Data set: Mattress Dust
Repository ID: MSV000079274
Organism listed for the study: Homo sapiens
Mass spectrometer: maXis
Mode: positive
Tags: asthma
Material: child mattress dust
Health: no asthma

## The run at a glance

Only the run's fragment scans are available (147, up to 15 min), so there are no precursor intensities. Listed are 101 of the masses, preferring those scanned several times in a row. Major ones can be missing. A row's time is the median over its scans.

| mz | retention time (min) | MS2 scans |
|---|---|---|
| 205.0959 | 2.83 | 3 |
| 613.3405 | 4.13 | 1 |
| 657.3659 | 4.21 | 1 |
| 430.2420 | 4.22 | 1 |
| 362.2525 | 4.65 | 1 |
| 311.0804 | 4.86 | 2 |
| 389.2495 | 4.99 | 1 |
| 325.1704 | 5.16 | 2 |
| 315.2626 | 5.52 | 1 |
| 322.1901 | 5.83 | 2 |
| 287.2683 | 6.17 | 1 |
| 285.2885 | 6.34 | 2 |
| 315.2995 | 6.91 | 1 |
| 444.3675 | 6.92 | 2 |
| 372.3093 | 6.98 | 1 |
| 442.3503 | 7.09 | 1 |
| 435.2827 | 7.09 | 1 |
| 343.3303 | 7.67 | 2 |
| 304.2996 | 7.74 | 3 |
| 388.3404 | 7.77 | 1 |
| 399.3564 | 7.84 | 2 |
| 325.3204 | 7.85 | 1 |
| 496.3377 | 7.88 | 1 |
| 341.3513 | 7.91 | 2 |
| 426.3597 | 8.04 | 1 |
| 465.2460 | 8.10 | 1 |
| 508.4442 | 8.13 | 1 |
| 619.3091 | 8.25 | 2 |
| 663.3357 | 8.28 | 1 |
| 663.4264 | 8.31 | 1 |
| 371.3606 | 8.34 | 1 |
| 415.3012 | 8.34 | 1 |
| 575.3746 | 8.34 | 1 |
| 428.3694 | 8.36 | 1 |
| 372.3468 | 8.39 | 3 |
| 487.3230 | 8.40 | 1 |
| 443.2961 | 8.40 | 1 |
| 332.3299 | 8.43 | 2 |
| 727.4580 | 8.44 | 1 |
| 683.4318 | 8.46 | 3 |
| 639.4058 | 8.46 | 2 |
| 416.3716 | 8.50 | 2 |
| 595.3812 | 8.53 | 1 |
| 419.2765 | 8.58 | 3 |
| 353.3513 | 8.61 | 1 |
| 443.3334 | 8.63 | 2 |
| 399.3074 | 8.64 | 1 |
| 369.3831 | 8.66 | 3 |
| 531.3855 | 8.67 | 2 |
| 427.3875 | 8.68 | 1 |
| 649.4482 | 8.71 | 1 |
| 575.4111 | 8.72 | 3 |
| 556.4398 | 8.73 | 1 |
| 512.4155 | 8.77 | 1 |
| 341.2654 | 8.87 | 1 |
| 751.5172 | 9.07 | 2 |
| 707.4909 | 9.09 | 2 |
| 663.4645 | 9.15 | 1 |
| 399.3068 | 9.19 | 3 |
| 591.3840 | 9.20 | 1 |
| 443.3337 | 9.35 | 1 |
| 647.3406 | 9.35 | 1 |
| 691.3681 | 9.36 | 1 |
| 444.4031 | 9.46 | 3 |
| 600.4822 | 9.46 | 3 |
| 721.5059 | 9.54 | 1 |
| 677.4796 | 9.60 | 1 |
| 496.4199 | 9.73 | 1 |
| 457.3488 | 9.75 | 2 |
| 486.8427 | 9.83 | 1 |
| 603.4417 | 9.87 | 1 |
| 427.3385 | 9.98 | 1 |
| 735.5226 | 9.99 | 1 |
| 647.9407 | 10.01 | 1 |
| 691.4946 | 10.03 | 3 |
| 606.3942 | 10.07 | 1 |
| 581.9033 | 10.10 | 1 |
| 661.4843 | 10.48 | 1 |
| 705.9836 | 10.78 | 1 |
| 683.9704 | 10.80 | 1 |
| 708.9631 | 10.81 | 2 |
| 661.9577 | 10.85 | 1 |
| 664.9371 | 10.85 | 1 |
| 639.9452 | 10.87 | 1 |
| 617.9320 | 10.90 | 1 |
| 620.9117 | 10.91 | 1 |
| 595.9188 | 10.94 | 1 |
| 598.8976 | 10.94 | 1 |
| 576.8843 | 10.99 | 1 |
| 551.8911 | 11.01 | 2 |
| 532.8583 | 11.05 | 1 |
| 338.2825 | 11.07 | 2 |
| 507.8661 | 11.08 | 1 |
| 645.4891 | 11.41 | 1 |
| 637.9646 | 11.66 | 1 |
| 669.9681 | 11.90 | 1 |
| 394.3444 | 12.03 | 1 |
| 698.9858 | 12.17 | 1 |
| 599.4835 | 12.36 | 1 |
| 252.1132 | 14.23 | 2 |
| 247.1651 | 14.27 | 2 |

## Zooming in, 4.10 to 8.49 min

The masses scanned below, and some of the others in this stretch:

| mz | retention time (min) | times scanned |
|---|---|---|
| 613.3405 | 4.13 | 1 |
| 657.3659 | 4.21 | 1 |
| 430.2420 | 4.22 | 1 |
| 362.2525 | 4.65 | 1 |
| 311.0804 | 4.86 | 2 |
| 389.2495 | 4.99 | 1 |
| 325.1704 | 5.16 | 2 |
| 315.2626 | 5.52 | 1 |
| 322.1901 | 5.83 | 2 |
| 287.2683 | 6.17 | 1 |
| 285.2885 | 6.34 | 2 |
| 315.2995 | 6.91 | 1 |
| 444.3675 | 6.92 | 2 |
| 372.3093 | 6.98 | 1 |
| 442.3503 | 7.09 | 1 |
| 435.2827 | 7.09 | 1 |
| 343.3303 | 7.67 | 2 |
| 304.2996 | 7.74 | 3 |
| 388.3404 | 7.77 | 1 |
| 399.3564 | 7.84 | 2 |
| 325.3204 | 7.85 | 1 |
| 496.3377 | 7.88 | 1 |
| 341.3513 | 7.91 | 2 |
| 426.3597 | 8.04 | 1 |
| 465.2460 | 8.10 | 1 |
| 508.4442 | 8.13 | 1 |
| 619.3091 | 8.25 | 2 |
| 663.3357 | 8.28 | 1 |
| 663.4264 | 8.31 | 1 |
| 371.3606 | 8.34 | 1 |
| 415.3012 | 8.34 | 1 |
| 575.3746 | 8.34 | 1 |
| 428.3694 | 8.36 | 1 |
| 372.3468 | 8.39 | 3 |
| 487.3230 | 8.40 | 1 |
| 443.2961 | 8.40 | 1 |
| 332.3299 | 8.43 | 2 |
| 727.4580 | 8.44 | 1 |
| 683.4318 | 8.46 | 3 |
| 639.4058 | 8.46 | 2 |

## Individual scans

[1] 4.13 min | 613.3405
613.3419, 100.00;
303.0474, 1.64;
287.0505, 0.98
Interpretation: [M+Na]+ of C26H54O14; best candidate, uncertain: HO-PEG13-OH, OCCOCCOCCOCCOCCOCCOCCOCCOCCOCCOCCOCCOCCO. This ion alone may not settle the call.

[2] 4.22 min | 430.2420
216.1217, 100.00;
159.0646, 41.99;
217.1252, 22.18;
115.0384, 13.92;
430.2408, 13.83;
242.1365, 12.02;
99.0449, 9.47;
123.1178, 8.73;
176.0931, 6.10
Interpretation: [M+H]+ of C21H35NO8, probably COC(=O)CCC(=O)OCCN1C(C)(C)CC(OC(=O)CCC(=O)OC)CC1(C)C. Likely class: Carboxylic acids and derivatives.
Annotated peaks: 99.0449 C5H7O2+ | 115.0384 C5H7O3+ (piece *C(=O)CCC(=O)OC) | 123.1178 C9H15+ | 159.0646 C7H11O4+ (piece *CCOC(=O)CCC(=O)OC) | 176.0931 C7H14NO4+ | 216.1217 C10H18NO4+ | 242.1365 C12H20NO4+ | 430.2408 C21H36NO8+ (precursor)
Possible structures for C21H35NO8 [M+H]+ (probability): 78% COC(=O)CCC(=O)OCCN1C(C)(C)CC(OC(=O)CCC(=O)OC)CC1(C)C | 22% not listed

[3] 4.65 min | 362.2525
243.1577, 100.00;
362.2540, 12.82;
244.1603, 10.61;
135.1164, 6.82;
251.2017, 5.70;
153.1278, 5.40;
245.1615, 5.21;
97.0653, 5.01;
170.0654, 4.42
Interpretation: Tentative formulas, best first: C18H36NO6+ 0.61. Under C18H36NO6+: fragment formulas: 251.2017 C16H27O2+, 243.1577 C13H23O4+, 170.0654 C4H12NO6+, 153.1278 C10H17O+, 135.1164 C10H15+, 97.0653 C6H9O+. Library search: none.

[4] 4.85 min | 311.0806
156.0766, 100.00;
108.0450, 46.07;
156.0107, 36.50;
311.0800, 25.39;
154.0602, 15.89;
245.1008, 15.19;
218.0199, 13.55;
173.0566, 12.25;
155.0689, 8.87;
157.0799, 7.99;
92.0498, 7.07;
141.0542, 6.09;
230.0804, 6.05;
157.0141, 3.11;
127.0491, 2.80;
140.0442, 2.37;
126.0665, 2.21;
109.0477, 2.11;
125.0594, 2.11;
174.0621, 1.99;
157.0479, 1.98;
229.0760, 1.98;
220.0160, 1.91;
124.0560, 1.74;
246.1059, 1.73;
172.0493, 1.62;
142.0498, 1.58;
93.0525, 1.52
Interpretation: [M+H]+ of C12H14N4O4S, probably Sulfadimethoxine, COc1cc(NS(=O)(=O)c2ccc(N)cc2)nc(OC)n1. Likely class: Benzene and substituted derivatives.
Annotated peaks: 92.0498 C6H6N+ (piece *c1ccc(N)cc1) | 108.0450 C6H6NO+ | 141.0542 C7H9O3+ | 154.0602 C6H8N3O2+ (piece *Nc1cc(OC)nc(OC)n1) | 156.0107 C6H6NO2S+ (piece *S(=O)(=O)c1ccc(N)cc1) | 156.0766 C6H10N3O2+ (piece *Nc1cc(OC)nc(OC)n1) | 173.0566 C6H9N2O4+ | 245.1008 C12H13N4O2+ (H2O2S lost) | 311.0800 C12H15N4O4S+ (precursor)
Possible structures for C12H14N4O4S [M+H]+ (probability): 78% Sulfadimethoxine, COc1cc(NS(=O)(=O)c2ccc(N)cc2)nc(OC)n1 | 9% sulphamoprine, COc1cc(OC)nc(NS(=O)(=O)c2ccc(N)cc2)n1 | 5% Sulfadoxine, COc1ncnc(NS(=O)(=O)c2ccc(N)cc2)c1OC | 8% not listed

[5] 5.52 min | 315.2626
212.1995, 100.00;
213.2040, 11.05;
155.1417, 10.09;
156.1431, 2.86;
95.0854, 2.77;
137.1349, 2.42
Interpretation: [M+H]+ of C17H34N2O3; best candidate, uncertain: 2-[3-(decanoylamino)propyl-dimethylazaniumyl]acetate, CCCCCCCCCC(=O)NCCC[N+](C)(C)CC(=O)[O-].
Annotated peaks: 155.1417 C10H19O+ | 212.1995 C13H26NO+
Possible structures for C17H34N2O3 [M+H]+ (probability): 54% 2-[3-(decanoylamino)propyl-dimethylazaniumyl]acetate, CCCCCCCCCC(=O)NCCC[N+](C)(C)CC(=O)[O-] | 46% not listed

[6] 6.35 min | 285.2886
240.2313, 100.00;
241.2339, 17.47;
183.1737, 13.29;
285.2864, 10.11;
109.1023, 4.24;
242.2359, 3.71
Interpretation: [M+H]+ of C17H36N2O; probably N-[3-(Dimethylamino)propyl]dodecanamide, CCCCCCCCCCCC(=O)NCCCN(C)C or a near isomer. Likely class: Fatty Acyls.
Annotated peaks: 109.1023 C8H13+ | 183.1737 C12H23O+ | 240.2313 C15H30NO+ (C2H7N lost) | 285.2864 C17H37N2O+ (precursor)

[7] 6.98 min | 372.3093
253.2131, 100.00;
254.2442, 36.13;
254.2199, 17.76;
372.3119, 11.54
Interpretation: C21H42NO4+; most likely C21H42NO4 as [M]+. No structure assigned. This scan alone may not settle the call.
Annotated peaks: 253.2131 C16H29O2+ | 372.3119 C21H42NO4+ (precursor)
Possible structures for C21H42NO4 [M]+ (probability): 11% CCCCCCCCCCCC(CC(=O)OCC[N+](C)(C)C)OC(C)=O (in silico) | 89% not listed

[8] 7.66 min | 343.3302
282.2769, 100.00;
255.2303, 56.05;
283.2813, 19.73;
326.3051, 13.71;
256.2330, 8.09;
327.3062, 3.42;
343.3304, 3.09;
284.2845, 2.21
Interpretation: C20H43N2O2+; most likely C20H42N2O2 as [M+H]+. No structure assigned.
Annotated peaks: 255.2303 C16H31O2+ (C4H12N2 lost) | 282.2769 C18H36NO+ (C2H7NO lost) | 326.3051 C20H40NO2+ (NH3 lost) | 343.3304 C20H43N2O2+ (precursor)

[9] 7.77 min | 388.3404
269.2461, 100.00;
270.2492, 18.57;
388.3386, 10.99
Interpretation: C22H46NO4+; most likely C22H46NO4 as [M]+. No structure assigned.
Annotated peaks: 269.2461 C17H33O2+ | 388.3386 C22H46NO4+ (precursor)
Possible structures for C22H46NO4 [M]+ (probability): 14% CCCCCCCCCCCCCCC(=O)OCC[N+](C)(CCO)CCO (in silico) | 3% CCCCCCCCCCCCCC(=O)OCCC[N+](C)(C)CC(O)CO (in silico) | 3% CCCCCCCCCCCCCC(=O)OCCC[N+](C)(CCO)CCO (in silico) | 80% not listed

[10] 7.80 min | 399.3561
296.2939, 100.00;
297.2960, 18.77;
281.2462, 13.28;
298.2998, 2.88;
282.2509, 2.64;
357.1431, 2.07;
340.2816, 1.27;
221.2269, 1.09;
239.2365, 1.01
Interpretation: [M+H]+ of C23H46N2O3; probably pendecamaine, CCCCCCCCCCCCCCCC(=O)NCCC[N+](C)(C)CC(=O)[O-] or a near isomer.
Annotated peaks: 281.2462 C18H33O2+ | 296.2939 C19H38NO+

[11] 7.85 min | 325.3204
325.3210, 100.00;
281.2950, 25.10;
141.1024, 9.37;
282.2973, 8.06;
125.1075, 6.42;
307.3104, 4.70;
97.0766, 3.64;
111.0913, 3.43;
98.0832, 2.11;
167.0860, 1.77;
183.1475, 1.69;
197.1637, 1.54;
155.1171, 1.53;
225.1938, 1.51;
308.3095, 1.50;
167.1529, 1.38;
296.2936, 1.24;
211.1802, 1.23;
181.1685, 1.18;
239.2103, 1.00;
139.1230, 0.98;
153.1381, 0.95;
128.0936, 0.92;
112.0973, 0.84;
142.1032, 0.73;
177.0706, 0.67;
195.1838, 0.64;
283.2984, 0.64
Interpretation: C20H41N2O+; most likely C20H40N2O as [M+H]+. No structure assigned.
Annotated peaks: 97.0766 C5H9N2+ | 111.0913 C6H11N2+ | 125.1075 C7H13N2+ | 141.1024 C7H13N2O+ | 155.1171 C8H15N2O+ | 167.1529 C10H19N2+ | 181.1685 C11H21N2+ | 183.1475 C10H19N2O+ | 197.1637 C11H21N2O+ | 211.1802 C12H23N2O+ | 225.1938 C13H25N2O+ | 281.2950 C18H37N2+ (C2H4O lost) | 296.2936 C19H38NO+ (CH3N lost) | 307.3104 C20H39N2+ (H2O lost) | 325.3210 C20H41N2O+ (precursor)
Possible structures for C20H40N2O [M+H]+ (probability): 15% 2-(2-pentadecyl-4,5-dihydroimidazol-1-yl)ethanol, CCCCCCCCCCCCCCCC1=NCCN1CCO | 85% not listed

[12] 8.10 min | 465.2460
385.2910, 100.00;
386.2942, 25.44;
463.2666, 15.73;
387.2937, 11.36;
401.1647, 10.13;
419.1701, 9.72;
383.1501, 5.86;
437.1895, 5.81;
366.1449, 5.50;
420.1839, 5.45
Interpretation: Tentatively CCCCCCCCCCCCOCCOCCOCCOCCOS(=O)(=O)O or a related isomer (C20H42O8S, [M+Na]+).
Annotated peaks: 385.2910 C20H42NaO5+ (SO3 lost)

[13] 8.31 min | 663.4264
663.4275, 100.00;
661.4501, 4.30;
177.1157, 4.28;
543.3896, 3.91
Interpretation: Best ion formula, uncertain: C32H64NaO12+. This scan alone may not settle the call.

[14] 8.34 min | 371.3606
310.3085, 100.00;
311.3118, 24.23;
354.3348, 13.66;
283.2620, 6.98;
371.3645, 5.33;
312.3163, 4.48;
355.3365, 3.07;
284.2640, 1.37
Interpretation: C22H47N2O2+; most likely C22H46N2O2 as [M+H]+. No structure assigned.
Annotated peaks: 283.2620 C18H35O2+ (C4H12N2 lost) | 310.3085 C20H40NO+ (C2H7NO lost) | 354.3348 C22H44NO2+ (NH3 lost) | 371.3645 C22H47N2O2+ (precursor)

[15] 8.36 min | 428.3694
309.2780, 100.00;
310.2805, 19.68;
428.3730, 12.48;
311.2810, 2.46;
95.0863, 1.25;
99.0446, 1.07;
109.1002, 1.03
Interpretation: Tentatively CCCCCCCCC=CCCCCCCCC(=O)OCC[N+](C)(CCO)CCO or a related isomer (C25H50NO4, [M]+).
Annotated peaks: 309.2780 C20H37O2+ | 428.3730 C25H50NO4+ (precursor)

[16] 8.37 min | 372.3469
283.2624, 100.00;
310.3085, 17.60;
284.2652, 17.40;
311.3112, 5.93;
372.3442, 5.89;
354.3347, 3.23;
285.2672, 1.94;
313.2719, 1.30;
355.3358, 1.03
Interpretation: C22H46NO3+; most likely C22H45NO3 as [M+H]+. No structure assigned.
Annotated peaks: 283.2624 C18H35O2+ (C4H11NO lost) | 310.3085 C20H40NO+ (C2H6O2 lost) | 372.3442 C22H46NO3+ (precursor)
Possible structures for C22H46NO3 [M]+ (probability): 11% 2-hexadecanoyloxyethyl-(2-hydroxyethyl)-dimethylazanium, CCCCCCCCCCCCCCCC(=O)OCC[N+](C)(C)CCO | 89% not listed

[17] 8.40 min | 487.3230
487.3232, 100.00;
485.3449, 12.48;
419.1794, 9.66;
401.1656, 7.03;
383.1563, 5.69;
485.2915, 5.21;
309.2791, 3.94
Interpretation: Best ion formula, uncertain: C24H48NaO8+. This scan alone may not settle the call.

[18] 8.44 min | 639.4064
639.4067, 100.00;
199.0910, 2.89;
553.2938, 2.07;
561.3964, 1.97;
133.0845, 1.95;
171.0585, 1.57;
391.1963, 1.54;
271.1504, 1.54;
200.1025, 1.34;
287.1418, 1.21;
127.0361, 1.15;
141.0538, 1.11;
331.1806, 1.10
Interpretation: Best ion formula, uncertain: C35H59O10+. This scan alone may not settle the call.
Annotated peaks: 141.0538 C7H9O3+ | 271.1504 C21H19+ | 287.1418 C21H19O+ | 391.1963 C18H31O9+ | 553.2938 C29H45O10+ (C6H14 lost) | 639.4067 C35H59O10+ (precursor)
Possible structures for C35H58O10 [M+H]+ (probability): 31% CCCCCCC1C(=O)OC(C)C(O)C=CC=CC=CC=CC=C(C)C(O)CC(O)CC(O)CC(O)CC(O)CC(O)CC1O | 69% not listed

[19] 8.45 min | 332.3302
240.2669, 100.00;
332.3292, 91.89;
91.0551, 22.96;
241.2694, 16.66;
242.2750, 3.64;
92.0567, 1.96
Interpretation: Tentatively dodecyl-[(4-ethylphenyl)methyl]-dimethylazanium, CCCCCCCCCCCC[N+](C)(C)Cc1ccc(CC)cc1 or a related isomer (C23H42N, [M]+). This scan alone may not settle the call.
Annotated peaks: 91.0551 C7H7+ | 240.2669 C16H34N+ (C7H8 lost) | 332.3292 C23H42N+ (precursor)

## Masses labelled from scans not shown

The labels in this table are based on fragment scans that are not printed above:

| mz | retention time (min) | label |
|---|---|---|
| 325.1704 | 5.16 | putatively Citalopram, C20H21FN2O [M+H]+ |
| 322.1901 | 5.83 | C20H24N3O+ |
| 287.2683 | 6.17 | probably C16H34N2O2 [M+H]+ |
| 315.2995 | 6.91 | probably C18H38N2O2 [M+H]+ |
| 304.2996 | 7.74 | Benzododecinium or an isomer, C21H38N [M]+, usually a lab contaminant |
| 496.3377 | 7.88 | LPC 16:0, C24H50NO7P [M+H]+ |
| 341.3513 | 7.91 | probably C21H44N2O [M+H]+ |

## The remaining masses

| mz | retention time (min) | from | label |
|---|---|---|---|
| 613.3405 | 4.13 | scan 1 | tentatively HO-PEG13-OH, C26H54O14 [M+Na]+, usually a lab contaminant |
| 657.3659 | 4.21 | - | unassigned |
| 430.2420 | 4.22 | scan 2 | likely COC(=O)CCC(=O)OCCN1C(C)(C)CC(OC(=O)CCC(=O)OC)CC1(C)C, C21H35NO8 [M+H]+, usually a lab contaminant |
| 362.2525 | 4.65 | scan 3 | unassigned |
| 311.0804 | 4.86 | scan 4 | likely Sulfadimethoxine, C12H14N4O4S [M+H]+, often an added standard |
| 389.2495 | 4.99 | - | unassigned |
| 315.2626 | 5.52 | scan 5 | tentatively 2-[3-(decanoylamino)propyl-dimethylazaniumyl]acetate, C17H34N2O3 [M+H]+, usually a lab contaminant |
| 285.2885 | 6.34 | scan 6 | likely N-[3-(Dimethylamino)propyl]dodecanamide or an isomer, C17H36N2O [M+H]+, usually a lab contaminant |
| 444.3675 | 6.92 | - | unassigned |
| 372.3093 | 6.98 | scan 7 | probably C21H42NO4 [M]+ |
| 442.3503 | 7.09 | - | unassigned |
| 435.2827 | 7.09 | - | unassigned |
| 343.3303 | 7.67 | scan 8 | probably C20H42N2O2 [M+H]+ |
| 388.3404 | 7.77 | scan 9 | probably C22H46NO4 [M]+ |
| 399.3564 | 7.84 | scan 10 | likely pendecamaine or an isomer, C23H46N2O3 [M+H]+, usually a lab contaminant |
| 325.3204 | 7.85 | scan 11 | probably C20H40N2O [M+H]+ |
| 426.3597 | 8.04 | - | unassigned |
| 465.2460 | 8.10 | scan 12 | tentatively CCCCCCCCCCCCOCCOCCOCCOCCOS(=O)(=O)O or an isomer, C20H42O8S [M+Na]+, usually a lab contaminant |
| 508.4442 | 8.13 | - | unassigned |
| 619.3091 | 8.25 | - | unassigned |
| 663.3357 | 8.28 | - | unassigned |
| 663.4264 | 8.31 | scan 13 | tentatively C32H64NaO12+ |
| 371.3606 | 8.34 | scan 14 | probably C22H46N2O2 [M+H]+ |
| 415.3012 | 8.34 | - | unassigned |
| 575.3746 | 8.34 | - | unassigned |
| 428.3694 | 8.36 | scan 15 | tentatively CCCCCCCCC=CCCCCCCCC(=O)OCC[N+](C)(CCO)CCO or an isomer, C25H50NO4 [M]+, usually a lab contaminant |
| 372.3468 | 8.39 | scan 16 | probably C22H45NO3 [M+H]+ |
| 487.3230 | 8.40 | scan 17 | tentatively C24H48NaO8+ |
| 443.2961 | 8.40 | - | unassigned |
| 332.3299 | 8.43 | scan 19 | tentatively dodecyl-[(4-ethylphenyl)methyl]-dimethylazanium or an isomer, C23H42N [M]+, usually a lab contaminant |
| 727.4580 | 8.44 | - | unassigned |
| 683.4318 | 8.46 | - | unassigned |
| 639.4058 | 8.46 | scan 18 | tentatively C35H59O10+ |